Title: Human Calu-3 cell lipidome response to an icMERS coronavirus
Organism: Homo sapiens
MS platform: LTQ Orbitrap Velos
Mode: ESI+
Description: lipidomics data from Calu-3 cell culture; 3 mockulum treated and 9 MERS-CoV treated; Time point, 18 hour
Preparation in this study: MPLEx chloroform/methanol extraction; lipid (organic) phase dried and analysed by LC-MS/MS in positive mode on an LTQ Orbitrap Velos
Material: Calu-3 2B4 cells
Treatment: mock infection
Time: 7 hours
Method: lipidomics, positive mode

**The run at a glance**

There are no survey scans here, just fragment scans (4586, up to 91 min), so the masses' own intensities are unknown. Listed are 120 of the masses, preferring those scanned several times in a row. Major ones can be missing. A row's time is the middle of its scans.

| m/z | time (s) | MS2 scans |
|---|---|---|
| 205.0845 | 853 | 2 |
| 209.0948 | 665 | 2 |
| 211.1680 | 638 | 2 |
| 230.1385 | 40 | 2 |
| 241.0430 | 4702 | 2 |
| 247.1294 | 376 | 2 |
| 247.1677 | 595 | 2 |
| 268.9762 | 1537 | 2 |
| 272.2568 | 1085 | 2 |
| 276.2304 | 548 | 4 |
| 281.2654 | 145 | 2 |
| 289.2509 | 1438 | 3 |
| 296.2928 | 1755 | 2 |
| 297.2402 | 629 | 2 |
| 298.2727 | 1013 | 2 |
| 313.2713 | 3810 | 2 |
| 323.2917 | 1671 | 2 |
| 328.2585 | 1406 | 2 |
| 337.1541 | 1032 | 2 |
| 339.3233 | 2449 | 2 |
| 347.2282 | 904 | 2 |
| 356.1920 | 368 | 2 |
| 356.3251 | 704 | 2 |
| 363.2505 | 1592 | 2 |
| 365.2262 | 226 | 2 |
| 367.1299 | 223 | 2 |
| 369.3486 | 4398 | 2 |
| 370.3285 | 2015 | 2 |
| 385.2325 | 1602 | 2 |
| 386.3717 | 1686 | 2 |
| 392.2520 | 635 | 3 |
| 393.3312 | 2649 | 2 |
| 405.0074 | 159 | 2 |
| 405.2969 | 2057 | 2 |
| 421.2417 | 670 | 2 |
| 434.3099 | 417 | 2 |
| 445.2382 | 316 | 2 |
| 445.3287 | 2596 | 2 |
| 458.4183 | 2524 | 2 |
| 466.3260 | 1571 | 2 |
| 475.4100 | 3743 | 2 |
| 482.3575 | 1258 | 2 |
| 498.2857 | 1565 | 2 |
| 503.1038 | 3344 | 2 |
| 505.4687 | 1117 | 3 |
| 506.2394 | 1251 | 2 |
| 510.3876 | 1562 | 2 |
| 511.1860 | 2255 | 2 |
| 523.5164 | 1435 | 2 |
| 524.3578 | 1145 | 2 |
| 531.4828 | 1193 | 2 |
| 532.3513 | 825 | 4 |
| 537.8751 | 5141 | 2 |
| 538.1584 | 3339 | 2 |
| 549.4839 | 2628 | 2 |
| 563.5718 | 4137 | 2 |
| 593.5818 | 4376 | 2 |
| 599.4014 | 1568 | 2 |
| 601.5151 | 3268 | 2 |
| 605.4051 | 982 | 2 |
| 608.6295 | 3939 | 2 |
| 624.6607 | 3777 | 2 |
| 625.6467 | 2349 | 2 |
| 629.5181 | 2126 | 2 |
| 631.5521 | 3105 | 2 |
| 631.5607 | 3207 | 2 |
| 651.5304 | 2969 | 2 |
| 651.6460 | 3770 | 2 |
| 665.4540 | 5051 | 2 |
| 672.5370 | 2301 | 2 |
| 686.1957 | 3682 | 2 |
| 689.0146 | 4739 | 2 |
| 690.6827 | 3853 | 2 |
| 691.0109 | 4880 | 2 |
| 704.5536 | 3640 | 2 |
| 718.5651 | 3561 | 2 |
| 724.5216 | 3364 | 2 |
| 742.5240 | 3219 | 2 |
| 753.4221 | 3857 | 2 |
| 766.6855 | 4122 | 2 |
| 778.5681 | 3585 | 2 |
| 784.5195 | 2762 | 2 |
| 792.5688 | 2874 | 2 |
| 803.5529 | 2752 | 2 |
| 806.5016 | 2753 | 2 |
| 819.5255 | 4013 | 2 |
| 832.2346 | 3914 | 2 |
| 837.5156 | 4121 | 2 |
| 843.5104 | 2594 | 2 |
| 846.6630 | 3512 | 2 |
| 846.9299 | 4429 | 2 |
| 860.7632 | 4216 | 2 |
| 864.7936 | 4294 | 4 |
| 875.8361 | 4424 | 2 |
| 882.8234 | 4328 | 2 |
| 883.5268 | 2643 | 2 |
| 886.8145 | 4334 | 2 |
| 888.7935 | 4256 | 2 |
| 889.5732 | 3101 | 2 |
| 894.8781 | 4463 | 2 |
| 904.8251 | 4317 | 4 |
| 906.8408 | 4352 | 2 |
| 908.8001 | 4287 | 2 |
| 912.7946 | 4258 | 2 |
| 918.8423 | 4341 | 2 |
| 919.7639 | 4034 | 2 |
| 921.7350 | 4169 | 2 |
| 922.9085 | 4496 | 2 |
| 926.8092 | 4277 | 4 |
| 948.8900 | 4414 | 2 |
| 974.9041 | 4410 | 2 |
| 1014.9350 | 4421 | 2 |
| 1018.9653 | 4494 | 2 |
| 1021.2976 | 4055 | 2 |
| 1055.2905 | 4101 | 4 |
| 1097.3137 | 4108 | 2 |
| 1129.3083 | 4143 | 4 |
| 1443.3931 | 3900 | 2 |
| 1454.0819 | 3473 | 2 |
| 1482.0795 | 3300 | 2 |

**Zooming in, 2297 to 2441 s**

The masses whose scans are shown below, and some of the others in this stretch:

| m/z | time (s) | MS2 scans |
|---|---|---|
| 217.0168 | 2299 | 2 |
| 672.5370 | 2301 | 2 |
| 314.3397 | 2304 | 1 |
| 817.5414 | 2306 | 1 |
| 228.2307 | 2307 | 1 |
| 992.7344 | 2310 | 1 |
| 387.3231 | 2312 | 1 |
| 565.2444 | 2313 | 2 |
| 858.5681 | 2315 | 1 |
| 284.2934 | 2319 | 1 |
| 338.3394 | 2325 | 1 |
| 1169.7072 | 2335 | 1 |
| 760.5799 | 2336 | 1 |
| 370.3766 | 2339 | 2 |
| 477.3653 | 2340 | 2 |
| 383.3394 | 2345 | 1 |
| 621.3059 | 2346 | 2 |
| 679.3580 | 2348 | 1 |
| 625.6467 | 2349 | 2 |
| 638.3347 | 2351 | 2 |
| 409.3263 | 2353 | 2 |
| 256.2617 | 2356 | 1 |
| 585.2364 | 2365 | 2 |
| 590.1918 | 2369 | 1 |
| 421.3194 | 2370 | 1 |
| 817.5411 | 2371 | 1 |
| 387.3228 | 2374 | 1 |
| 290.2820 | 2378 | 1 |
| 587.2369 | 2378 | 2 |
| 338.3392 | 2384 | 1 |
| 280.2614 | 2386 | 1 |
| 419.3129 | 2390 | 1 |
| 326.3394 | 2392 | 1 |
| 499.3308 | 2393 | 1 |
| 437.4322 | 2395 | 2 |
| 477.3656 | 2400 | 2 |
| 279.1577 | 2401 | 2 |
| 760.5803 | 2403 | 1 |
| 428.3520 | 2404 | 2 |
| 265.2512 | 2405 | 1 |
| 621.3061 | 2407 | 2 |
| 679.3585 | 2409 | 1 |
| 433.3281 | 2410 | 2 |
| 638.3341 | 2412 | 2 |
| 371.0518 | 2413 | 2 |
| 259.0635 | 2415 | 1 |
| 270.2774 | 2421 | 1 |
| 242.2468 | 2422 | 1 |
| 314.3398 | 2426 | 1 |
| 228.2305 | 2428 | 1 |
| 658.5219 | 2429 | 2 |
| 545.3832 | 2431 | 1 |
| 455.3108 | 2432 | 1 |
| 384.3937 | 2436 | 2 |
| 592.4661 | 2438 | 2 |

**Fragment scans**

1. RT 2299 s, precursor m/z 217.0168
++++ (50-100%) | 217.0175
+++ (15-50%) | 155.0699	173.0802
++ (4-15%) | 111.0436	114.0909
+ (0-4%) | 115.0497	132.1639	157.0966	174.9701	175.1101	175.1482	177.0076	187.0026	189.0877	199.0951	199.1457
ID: Small ions: 111.0436 C6H7O2+.

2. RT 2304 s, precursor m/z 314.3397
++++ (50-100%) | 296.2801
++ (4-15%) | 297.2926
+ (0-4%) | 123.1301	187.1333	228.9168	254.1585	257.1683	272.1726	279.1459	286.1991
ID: Ion formula probably C20H44NO+. A better scan would help confirm this.

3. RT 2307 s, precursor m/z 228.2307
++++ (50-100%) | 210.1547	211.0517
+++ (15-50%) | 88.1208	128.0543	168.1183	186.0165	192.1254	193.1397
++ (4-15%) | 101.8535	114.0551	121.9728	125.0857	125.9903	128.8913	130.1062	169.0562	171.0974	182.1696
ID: Ion formula probably C14H30NO+. Much of the strong signal is not assigned to this ion.

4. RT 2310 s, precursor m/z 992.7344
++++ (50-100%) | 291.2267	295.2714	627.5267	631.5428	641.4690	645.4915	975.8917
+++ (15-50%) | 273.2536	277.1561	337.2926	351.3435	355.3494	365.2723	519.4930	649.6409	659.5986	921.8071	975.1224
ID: Ion formula probably C57H102NO12+. A better scan would help confirm this.

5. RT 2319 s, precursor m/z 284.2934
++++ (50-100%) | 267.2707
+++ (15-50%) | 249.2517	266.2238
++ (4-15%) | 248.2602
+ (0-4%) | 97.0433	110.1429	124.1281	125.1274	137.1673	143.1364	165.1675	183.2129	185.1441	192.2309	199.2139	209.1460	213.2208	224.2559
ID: Ion formula probably C18H38NO+.

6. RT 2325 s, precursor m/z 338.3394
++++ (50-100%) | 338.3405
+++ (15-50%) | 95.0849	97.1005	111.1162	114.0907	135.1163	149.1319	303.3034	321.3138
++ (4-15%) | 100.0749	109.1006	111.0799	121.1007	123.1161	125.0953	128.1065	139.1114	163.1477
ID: Lipid FA 22:1 amide (C22H43NO, [M+H]+); chains and positions are not fixed. Confidence 0.98.
Peak assignments:
- 338.3405 = C22H44NO+ precursor
- 321.3138 = C22H41O+ loss of NH3
- 303.3034 = C22H39+ loss of H2O + NH3
- 163.1477 = C12H19+
- 149.1319 = C11H17+
- 139.1114 = C9H15O+
- 135.1163 = C10H15+
- 128.1065 = C7H14NO+
- 125.0953 = C8H13O+
- 123.1161 = C9H15+
- 121.1007 = C9H13+
- 114.0907 = C6H12NO+
- 111.1162 = C8H15+
- 111.0799 = C7H11O+
- 109.1006 = C8H13+
- 100.0749 = C5H10NO+
- 97.1005 = C7H13+
- 95.0849 = C7H11+

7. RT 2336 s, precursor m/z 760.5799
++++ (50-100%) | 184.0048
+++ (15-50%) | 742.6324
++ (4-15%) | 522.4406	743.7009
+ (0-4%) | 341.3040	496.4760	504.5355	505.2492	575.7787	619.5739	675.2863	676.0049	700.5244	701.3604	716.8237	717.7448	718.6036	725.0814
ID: Ion formula probably C42H83NO8P+. A better scan would help confirm this. Much of the strong signal is not assigned to this ion.

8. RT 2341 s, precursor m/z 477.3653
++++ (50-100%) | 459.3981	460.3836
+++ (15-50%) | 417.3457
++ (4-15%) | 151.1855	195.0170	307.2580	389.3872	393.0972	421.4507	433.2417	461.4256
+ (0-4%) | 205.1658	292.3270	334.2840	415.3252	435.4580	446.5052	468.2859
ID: Ion formula probably C28H49N2O4+. A better scan would help confirm this.

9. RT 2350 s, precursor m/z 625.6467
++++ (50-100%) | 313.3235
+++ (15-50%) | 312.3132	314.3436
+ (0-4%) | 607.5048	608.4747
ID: Ion formula probably C40H83N2O2+. What was isolated is the M+2 isotope of that ion.

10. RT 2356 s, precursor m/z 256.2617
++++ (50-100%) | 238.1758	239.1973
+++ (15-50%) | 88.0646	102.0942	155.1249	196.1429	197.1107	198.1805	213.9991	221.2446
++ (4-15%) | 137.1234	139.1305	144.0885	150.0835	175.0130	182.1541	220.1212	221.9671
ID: Ion formula probably C16H34NO+. Much of the strong signal is not assigned to this ion.

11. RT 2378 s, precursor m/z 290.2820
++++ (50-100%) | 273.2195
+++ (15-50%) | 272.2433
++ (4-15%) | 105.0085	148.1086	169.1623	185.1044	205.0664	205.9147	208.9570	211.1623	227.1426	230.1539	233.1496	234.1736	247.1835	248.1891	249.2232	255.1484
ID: Ion formula probably C20H36N+. Much of the strong signal is not assigned to this ion.

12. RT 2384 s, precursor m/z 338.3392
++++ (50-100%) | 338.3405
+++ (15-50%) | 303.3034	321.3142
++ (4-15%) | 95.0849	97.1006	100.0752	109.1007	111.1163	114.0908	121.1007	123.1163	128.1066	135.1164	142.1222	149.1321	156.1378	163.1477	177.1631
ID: C22H43NO, seen as [M+H]+: FA 22:1 amide. The chain is known only by its carbons and double bonds. Belongs to fatty acid amide.
Peak assignments:
- 338.3405 = C22H44NO+ precursor
- 321.3142 = C22H41O+ loss of NH3
- 303.3034 = C22H39+ loss of H2O + NH3
- 177.1631 = C13H21+
- 163.1477 = C12H19+
- 156.1378 = C9H18NO+
- 149.1321 = C11H17+
- 142.1222 = C8H16NO+
- 135.1164 = C10H15+
- 128.1066 = C7H14NO+
- 123.1163 = C9H15+
- 121.1007 = C9H13+
- 114.0908 = C6H12NO+
- 111.1163 = C8H15+
- 109.1007 = C8H13+
- 97.1006 = C7H13+

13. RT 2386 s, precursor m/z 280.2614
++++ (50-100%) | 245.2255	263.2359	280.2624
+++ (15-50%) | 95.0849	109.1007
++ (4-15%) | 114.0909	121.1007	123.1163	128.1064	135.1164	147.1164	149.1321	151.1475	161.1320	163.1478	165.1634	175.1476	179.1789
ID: Tentatively the lipid FA 18:2 amide (C18H33NO, [M+H]+). Confidence 0.66.
Peak assignments:
- 280.2624 = C18H34NO+ precursor
- 263.2359 = C18H31O+ loss of NH3
- 245.2255 = C18H29+ loss of H2O + NH3
- 179.1789 = C13H23+
- 165.1634 = C12H21+
- 163.1478 = C12H19+
- 151.1475 = C11H19+
- 149.1321 = C11H17+
- 147.1164 = C11H15+
- 135.1164 = C10H15+
- 128.1064 = C7H14NO+
- 123.1163 = C9H15+
- 121.1007 = C9H13+
- 114.0909 = C6H12NO+
- 109.1007 = C8H13+
- 95.0849 = C7H11+

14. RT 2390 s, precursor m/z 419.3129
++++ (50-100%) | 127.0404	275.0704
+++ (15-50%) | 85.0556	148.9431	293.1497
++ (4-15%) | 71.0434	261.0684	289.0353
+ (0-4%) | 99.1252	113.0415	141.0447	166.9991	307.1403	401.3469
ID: Ion formula probably C26H43O4+. A better scan would help confirm this. Much of the strong signal is not assigned to this ion.

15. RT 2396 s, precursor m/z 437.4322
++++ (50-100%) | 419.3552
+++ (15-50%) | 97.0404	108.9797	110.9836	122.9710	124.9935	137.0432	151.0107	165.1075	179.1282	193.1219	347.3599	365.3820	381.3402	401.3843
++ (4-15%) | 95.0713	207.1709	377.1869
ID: The ion is C29H57O2+. A better scan would help confirm this. Much of the strong signal is not assigned to this ion.

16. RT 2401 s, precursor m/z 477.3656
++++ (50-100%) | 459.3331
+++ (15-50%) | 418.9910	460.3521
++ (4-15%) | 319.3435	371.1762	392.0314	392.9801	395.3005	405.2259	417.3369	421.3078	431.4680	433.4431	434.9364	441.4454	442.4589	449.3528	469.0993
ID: Ion formula probably C28H49N2O4+. A better scan would help confirm this. Confidence 0.76.
Peak assignments:
- 459.3331 = C28H45NO4+•

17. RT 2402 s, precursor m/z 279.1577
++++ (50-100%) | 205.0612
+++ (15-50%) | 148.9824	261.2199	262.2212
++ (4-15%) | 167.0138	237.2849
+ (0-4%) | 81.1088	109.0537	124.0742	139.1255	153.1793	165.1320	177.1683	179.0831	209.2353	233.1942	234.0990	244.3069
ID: The ion is C16H23O4+. A better scan would help confirm this. Much of the strong signal is not assigned to this ion.

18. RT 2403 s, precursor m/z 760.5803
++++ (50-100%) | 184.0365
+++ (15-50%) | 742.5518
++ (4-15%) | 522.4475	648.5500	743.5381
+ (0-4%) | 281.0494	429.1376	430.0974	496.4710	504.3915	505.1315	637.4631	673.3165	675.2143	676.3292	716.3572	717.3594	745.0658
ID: The ion is C42H83NO8P+. Confidence 0.96. Likely class: Glycerophospholipids.
Peak assignments:
- 184.0365 = C4H11NO5P+

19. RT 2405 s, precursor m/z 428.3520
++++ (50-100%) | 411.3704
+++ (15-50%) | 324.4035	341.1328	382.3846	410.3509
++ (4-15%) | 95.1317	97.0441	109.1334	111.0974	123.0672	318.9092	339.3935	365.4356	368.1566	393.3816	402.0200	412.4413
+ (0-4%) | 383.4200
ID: The ion is C25H50NO2S+. A better scan would help confirm this. Much of the strong signal is not assigned to this ion.

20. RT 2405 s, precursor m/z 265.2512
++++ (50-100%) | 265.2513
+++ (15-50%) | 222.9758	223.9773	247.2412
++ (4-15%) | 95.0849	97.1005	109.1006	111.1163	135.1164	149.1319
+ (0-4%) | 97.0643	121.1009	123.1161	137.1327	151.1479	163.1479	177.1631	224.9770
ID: The ion is C18H33O+. Confidence 1.00. Likely class: Fatty Acyls.
Peak assignments:
- 265.2513 = C18H33O+ precursor
- 247.2412 = C18H31+ loss of H2O
- 177.1631 = C13H21+ loss of C5H12O
- 163.1479 = C12H19+
- 151.1479 = C11H19+
- 149.1319 = C11H17+
- 137.1327 = C10H17+
- 135.1164 = C10H15+
- 123.1161 = C9H15+
- 121.1009 = C9H13+
- 111.1163 = C8H15+
- 109.1006 = C8H13+
- 97.1005 = C7H13+
- 97.0643 = C6H9O+
- 95.0849 = C7H11+

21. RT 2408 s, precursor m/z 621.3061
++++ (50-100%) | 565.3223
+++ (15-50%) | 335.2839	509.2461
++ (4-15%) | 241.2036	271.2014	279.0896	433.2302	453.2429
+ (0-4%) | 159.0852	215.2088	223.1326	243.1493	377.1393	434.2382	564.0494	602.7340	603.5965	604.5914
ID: The ion is C33H51O7P2+. A better scan would help confirm this.

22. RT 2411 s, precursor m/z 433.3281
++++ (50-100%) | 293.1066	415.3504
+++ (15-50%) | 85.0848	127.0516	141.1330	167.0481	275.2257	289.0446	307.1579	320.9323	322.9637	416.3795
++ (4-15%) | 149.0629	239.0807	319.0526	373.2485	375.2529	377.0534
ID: Ion formula probably C27H45O4+. Much of the strong signal is not assigned to this ion.

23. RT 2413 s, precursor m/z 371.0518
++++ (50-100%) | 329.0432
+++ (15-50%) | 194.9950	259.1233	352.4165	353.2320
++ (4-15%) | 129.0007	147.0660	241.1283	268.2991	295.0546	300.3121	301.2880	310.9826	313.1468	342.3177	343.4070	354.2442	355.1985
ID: Reads as metal adduct ion. A better scan would help confirm this. Confidence 0.76.

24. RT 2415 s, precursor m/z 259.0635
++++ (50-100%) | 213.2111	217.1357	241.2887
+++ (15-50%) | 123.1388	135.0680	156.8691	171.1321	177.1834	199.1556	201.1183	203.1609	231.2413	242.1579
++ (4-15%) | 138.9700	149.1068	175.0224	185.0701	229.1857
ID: No annotation.

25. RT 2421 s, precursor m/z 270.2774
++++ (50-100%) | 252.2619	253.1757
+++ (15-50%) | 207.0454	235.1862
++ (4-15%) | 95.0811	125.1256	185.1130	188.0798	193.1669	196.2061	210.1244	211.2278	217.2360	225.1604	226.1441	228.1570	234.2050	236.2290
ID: Ion formula probably C17H36NO+. Much of the strong signal is not assigned to this ion.

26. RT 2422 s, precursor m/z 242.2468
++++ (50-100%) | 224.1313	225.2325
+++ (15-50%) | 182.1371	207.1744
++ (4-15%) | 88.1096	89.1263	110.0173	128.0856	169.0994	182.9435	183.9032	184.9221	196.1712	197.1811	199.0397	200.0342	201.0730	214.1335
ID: Ion formula probably C15H32NO+. A better scan would help confirm this. Much of the strong signal is not assigned to this ion.

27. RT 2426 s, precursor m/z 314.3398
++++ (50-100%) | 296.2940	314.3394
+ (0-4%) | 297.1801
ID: Ion formula probably C20H44NO+. A better scan would help confirm this.

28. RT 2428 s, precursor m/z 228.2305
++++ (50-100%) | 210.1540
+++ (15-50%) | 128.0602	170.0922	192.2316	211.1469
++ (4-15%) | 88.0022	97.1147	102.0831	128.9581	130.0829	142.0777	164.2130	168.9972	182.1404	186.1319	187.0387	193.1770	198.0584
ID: Ion formula probably C14H30NO+. Much of the strong signal is not assigned to this ion.

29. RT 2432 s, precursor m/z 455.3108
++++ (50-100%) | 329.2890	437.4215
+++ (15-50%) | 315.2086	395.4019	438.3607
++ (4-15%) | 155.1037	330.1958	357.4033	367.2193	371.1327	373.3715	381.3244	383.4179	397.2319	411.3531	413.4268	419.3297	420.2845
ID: Ion formula probably C27H44NaO4+. A better scan would help confirm this.

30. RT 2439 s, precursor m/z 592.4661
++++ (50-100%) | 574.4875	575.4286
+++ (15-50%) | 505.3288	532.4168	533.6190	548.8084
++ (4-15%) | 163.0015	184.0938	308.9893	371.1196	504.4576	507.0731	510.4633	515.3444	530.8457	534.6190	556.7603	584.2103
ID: The ion is C32H67NO6P+. A better scan would help confirm this.

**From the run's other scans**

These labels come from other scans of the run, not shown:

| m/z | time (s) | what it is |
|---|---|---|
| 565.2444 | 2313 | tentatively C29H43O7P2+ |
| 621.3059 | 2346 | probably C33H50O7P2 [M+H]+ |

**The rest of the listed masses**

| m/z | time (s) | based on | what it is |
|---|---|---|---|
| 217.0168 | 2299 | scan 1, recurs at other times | unknown (perhaps background, or a peak's tail) |
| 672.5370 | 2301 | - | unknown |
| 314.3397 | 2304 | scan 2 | tentatively C20H44NO+ |
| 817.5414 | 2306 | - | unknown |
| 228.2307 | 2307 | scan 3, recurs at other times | tentatively C14H30NO+ (the spectrum may be mixed) (perhaps background, or a peak's tail) |
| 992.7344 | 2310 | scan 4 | tentatively C57H102NO12+ |
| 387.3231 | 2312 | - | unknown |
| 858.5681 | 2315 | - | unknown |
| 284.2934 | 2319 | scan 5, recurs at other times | tentatively C18H38NO+ (perhaps background, or a peak's tail) |
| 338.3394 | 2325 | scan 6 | FA 22:1 amide, C22H43NO [M+H]+, usually a lab contaminant |
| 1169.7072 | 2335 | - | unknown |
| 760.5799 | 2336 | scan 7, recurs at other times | tentatively C42H83NO8P+ (the spectrum may be mixed) (perhaps background, or a peak's tail) |
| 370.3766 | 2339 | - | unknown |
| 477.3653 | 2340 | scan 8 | tentatively C28H49N2O4+ |
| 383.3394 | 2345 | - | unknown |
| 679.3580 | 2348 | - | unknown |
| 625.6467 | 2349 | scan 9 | perhaps an isotope peak of C40H83N2O2+ |
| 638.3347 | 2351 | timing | probably [M+NH4]+ of the molecule that gives 621.3059 (C33H50O7P2) |
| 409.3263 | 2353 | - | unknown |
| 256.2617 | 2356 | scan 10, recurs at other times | tentatively C16H34NO+ (the spectrum may be mixed) (perhaps background, or a peak's tail) |
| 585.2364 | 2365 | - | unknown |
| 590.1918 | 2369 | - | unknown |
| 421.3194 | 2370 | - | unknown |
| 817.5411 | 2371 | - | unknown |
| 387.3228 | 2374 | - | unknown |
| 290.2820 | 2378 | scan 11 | tentatively C20H36N+ (the spectrum may be mixed) |
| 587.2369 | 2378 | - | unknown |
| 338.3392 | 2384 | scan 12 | putatively FA 22:1 amide, C22H43NO [M+H]+, usually a lab contaminant |
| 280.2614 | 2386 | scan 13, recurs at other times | tentatively FA 18:2 amide, C18H33NO [M+H]+ (perhaps background, or a peak's tail) |
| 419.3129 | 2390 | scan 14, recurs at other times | tentatively C26H43O4+ (the spectrum may be mixed) (perhaps background, or a peak's tail) |
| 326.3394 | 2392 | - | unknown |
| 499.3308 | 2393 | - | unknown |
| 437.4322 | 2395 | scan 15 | probably C29H57O2+ (the spectrum may be mixed) |
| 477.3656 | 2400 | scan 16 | tentatively C28H49N2O4+ |
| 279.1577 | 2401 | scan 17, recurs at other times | probably C16H23O4+ (the spectrum may be mixed) (perhaps background, or a peak's tail) |
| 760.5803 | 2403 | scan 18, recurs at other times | C42H83NO8P+ (perhaps background, or a peak's tail) |
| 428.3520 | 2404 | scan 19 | probably C25H50NO2S+ (the spectrum may be mixed) |
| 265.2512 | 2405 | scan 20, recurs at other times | C18H33O+ (perhaps background, or a peak's tail) |
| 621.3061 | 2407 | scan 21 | probably C33H51O7P2+ |
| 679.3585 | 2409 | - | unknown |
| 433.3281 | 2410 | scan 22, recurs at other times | tentatively C27H45O4+ (the spectrum may be mixed) (perhaps background, or a peak's tail) |
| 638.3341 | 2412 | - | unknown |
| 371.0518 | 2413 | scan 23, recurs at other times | probably a metal adduct ion (perhaps background, or a peak's tail) |
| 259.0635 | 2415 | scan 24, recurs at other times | unknown (perhaps background, or a peak's tail) |
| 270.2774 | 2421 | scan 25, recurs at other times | tentatively C17H36NO+ (the spectrum may be mixed) (perhaps background, or a peak's tail) |
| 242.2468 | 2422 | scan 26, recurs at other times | tentatively C15H32NO+ (the spectrum may be mixed) (perhaps background, or a peak's tail) |
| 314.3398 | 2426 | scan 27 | tentatively C20H44NO+ |
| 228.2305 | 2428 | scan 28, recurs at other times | tentatively C14H30NO+ (the spectrum may be mixed) (perhaps background, or a peak's tail) |
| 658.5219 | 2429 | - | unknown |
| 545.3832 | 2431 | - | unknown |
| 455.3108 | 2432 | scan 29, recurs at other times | tentatively C27H44NaO4+ (perhaps background, or a peak's tail) |
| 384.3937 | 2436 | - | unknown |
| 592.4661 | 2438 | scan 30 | probably C32H67NO6P+ |

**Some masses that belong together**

- At 2346 s, 2 masses probably come from one molecule, C33H50O7P2: 621.3059 [M+H]+ and 638.3347 [M+NH4]+.